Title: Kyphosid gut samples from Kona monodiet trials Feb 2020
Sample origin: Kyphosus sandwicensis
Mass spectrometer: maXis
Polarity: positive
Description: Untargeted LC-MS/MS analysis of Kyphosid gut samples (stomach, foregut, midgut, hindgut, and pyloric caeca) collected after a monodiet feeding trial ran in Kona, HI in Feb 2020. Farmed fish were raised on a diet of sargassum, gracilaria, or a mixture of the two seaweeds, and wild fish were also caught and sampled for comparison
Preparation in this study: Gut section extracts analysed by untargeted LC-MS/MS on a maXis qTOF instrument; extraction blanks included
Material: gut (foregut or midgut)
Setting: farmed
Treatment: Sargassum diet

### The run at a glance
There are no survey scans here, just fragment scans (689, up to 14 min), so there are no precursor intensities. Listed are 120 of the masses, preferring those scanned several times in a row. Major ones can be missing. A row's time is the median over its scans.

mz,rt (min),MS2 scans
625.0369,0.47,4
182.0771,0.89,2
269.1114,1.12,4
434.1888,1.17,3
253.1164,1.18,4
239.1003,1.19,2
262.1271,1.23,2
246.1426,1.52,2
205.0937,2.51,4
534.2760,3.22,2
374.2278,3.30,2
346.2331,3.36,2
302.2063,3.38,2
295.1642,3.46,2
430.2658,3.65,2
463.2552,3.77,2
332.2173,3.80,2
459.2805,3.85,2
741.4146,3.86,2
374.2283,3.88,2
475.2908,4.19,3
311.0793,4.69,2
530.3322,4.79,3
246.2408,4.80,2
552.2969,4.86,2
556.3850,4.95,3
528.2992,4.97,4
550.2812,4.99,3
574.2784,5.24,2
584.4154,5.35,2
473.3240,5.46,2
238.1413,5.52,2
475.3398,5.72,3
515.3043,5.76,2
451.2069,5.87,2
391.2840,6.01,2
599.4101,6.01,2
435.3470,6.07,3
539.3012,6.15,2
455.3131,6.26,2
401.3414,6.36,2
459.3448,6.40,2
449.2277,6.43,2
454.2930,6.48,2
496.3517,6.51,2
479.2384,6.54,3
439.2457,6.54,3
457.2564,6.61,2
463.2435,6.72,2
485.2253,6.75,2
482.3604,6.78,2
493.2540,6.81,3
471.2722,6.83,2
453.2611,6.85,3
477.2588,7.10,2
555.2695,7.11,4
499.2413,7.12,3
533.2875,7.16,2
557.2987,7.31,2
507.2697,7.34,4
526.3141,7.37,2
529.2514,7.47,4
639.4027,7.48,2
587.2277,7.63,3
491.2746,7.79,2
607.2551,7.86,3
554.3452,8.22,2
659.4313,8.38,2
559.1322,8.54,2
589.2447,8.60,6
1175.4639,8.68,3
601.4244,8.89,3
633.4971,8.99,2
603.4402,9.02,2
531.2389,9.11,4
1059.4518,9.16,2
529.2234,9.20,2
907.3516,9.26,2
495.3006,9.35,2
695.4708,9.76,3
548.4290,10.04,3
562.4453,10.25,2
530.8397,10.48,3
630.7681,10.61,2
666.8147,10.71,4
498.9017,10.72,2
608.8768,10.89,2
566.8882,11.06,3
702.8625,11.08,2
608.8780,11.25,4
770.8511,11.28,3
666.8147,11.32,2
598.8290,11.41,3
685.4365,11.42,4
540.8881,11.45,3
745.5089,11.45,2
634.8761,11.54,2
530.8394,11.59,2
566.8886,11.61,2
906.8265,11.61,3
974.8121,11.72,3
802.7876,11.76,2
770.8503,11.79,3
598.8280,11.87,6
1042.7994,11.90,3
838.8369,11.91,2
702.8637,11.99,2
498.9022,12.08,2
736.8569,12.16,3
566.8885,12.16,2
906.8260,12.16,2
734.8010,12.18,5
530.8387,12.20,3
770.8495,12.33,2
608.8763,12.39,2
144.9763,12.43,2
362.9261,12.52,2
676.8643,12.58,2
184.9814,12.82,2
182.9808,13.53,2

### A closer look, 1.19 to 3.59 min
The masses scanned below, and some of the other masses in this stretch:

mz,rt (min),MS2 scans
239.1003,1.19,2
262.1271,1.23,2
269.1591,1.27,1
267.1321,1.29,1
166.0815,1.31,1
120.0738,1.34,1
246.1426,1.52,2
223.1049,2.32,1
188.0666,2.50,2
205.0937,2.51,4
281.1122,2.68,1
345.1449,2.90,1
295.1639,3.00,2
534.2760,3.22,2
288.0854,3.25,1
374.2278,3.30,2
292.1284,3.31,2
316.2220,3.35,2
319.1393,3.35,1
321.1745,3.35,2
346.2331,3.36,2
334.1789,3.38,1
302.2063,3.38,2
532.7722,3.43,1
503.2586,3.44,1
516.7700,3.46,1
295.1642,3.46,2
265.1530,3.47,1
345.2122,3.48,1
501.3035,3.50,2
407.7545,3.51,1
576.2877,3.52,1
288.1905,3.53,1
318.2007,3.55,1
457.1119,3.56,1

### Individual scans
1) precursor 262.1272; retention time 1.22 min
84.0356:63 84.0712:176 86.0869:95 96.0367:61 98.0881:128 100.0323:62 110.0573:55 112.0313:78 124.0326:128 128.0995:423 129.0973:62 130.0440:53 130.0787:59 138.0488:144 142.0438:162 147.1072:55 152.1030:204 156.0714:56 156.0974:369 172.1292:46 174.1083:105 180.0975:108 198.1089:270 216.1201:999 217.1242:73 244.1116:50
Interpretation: Ion formula probably C11H20NO6+. A better scan would help confirm this.

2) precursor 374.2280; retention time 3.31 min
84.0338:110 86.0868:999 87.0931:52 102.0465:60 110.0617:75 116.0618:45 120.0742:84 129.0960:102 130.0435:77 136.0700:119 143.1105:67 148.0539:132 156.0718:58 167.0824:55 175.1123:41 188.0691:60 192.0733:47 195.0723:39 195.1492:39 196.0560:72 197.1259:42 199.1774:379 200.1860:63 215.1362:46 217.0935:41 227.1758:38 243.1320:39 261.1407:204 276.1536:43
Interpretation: Composition C17H32N3O6+; not identified further. A better scan would help confirm this. Much of the strong signal is not assigned to this ion.

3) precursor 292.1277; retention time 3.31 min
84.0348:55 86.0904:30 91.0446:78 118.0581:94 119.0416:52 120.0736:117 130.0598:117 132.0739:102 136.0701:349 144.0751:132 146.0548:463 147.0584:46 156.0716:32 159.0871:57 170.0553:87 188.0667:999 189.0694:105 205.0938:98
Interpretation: Likely formula C14H17N3O4 ([M+H]+, ion C14H18N3O4+).

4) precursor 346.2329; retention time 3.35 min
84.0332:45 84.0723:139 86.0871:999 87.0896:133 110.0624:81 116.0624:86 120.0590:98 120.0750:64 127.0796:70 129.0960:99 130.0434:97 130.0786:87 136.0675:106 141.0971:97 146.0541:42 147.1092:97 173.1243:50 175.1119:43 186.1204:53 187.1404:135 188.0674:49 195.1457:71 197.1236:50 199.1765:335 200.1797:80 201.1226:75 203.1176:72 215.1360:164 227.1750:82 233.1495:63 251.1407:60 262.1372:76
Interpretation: Ion formula probably C16H32N3O5+. A better scan would help confirm this. Much of the strong signal is not assigned to this ion.

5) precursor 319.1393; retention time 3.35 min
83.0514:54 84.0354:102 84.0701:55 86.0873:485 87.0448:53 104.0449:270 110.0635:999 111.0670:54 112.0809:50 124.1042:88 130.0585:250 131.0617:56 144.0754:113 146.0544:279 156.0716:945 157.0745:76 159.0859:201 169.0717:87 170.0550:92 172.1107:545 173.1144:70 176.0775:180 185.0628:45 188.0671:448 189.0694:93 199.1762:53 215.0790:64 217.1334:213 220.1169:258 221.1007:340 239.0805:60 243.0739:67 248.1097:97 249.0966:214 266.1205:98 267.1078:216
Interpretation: Ion formula probably C15H19N4O4+. A better scan would help confirm this. Much of the strong signal is not assigned to this ion.

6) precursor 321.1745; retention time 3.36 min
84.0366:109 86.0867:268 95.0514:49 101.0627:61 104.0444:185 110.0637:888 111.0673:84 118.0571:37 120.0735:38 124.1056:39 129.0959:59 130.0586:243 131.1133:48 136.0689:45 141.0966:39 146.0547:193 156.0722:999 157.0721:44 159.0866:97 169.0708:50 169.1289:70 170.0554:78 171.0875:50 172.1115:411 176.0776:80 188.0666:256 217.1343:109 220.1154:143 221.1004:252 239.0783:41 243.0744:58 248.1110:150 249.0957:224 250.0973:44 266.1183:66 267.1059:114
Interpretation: Small ions: 172.1115 C12H14N+.

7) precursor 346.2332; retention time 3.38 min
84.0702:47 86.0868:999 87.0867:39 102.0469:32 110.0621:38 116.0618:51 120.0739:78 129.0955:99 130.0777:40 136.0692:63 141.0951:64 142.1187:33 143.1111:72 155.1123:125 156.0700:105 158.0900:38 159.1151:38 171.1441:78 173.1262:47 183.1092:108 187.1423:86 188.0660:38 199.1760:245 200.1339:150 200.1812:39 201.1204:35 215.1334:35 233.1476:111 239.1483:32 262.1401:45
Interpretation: Composition C16H32N3O5+; not identified further. A better scan would help confirm this. Much of the strong signal is not assigned to this ion.

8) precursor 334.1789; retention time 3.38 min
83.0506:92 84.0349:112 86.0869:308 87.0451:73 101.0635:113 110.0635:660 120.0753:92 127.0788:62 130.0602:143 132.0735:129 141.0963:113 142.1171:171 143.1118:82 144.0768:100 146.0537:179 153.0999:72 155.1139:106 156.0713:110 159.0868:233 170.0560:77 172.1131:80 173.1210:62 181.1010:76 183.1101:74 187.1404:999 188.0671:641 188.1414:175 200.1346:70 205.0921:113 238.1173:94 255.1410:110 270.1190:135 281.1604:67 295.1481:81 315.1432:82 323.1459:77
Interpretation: Ion formula probably C14H28N3O4S+. A better scan would help confirm this.

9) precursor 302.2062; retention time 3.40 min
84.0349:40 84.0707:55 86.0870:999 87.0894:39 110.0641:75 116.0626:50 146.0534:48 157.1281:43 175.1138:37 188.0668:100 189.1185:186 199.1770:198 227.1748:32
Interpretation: Ion formula probably C14H28N3O4+. A better scan would help confirm this. Much of the strong signal is not assigned to this ion.

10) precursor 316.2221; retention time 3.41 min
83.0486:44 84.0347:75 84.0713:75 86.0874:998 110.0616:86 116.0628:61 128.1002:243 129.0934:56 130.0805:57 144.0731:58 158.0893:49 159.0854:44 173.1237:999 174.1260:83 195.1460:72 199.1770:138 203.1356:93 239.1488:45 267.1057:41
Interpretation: Ion formula probably C15H30N3O4+. A better scan would help confirm this. Much of the strong signal is not assigned to this ion.

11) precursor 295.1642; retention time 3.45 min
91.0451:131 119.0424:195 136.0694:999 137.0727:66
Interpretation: Composition C15H23N2O4+; not identified further. A better scan would help confirm this. Much of the strong signal is not assigned to this ion.

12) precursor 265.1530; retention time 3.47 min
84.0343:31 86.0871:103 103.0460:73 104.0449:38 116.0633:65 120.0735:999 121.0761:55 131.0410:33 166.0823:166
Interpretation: Ion formula probably C14H21N2O3+. Much of the strong signal is not assigned to this ion.

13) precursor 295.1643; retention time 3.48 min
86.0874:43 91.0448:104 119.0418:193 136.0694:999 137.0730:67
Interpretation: Composition C15H23N2O4+; not identified further. A better scan would help confirm this. Much of the strong signal is not assigned to this ion.

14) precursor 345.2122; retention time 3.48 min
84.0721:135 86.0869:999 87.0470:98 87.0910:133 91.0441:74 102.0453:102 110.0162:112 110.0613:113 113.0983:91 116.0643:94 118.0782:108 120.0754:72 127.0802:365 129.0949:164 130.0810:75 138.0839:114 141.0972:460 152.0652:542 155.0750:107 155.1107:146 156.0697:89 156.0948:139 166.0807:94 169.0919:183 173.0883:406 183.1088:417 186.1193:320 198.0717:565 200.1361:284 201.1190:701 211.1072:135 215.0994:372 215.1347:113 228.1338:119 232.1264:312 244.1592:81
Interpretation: Ion formula probably C15H29N4O5+. A better scan would help confirm this.

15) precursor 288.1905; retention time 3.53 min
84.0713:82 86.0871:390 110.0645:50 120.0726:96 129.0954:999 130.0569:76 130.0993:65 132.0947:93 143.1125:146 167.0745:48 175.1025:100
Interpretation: Ion formula probably C13H26N3O4+. A better scan would help confirm this. Much of the strong signal is not assigned to this ion.

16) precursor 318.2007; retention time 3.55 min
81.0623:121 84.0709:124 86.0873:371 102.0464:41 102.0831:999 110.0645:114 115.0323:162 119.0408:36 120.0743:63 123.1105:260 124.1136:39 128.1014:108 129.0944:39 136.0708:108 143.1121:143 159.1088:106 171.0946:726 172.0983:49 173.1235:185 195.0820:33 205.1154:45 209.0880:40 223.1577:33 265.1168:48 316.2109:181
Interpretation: Ion formula probably C14H28N3O5+. A better scan would help confirm this. Much of the strong signal is not assigned to this ion.

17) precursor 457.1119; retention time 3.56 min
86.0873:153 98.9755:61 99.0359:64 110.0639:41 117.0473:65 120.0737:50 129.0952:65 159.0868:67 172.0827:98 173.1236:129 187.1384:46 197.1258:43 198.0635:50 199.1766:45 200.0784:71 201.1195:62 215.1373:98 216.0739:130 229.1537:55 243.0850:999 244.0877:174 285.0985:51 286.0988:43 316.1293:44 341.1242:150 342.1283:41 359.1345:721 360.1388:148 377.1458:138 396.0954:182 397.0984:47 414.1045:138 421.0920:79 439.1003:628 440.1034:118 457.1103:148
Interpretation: Likely flavin mononucleotide, Cc1cc2nc3c(O)nc(=O)nc-3n(CC(O)C(O)C(O)COP(=O)(O)O)c2cc1C (C17H21N4O9P, [M+H]+). Estimated probability 0.82. Likely class: Pteridines and derivatives.
Chance of each structure for C17H21N4O9P [M+H]+:
82% flavin mononucleotide, Cc1cc2nc3c(O)nc(=O)nc-3n(CC(O)C(O)C(O)COP(=O)(O)O)c2cc1C
3% Cc1cc2nc3c(=O)[nH]c(=O)nc-3n(CC(O)C(OP(=O)(O)O)C(O)CO)c2cc1C
15% none of these
Peak formulas, by exact mass:
457.1103 precursor
439.1003 C17H20N4O8P+ (loss of H2O)
421.0920 C17H18N4O7P+ (loss of 2 H2O)
414.1045 C16H21N3O8P+ (loss of HNCO)
396.0954 C16H19N3O7P+ (loss of CH3NO2)
377.1458 C17H21N4O6+ (loss of HPO3)
359.1345 C17H19N4O5+ (piece *CC(O)C(O)C(O)Cn1c2nc(=O)nc(O)c-2nc2cc(C)c(C)cc21)
316.1293 C16H18N3O4+
243.0850 C5H16N4O5P+
216.0739 C4H15N3O5P+
200.0784 C4H15N3O4P+
198.0635 C4H13N3O4P+
159.0868 C5H11N4O2+

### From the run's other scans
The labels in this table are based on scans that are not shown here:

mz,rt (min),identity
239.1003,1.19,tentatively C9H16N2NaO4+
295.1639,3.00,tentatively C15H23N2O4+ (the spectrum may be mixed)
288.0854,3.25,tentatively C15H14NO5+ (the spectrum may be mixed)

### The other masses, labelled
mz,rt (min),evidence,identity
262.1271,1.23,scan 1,tentatively C11H20NO6+
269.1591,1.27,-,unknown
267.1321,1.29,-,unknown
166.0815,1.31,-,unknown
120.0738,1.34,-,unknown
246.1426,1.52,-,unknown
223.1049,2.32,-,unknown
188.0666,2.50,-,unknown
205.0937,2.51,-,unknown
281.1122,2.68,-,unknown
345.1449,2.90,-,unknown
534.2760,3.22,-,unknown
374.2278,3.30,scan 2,probably C17H32N3O6+ (the spectrum may be mixed)
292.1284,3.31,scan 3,probably C14H17N3O4 [M+H]+
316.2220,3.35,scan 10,tentatively C15H30N3O4+ (the spectrum may be mixed)
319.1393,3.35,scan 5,tentatively C15H19N4O4+ (the spectrum may be mixed)
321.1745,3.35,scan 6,unknown
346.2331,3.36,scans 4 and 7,tentatively C16H32N3O5+ (the spectrum may be mixed)
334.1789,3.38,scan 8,tentatively C14H28N3O4S+
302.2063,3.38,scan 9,tentatively C14H28N3O4+ (the spectrum may be mixed)
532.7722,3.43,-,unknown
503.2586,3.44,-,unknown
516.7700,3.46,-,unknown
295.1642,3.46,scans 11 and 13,probably C15H23N2O4+ (the spectrum may be mixed)
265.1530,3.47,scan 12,tentatively C14H21N2O3+ (the spectrum may be mixed)
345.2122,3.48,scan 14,tentatively C15H29N4O5+
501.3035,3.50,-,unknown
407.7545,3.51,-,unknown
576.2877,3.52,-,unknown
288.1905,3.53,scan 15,tentatively C13H26N3O4+ (the spectrum may be mixed)
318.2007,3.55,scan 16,tentatively C14H28N3O5+ (the spectrum may be mixed)
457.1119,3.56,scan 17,"likely flavin mononucleotide, C17H21N4O9P [M+H]+"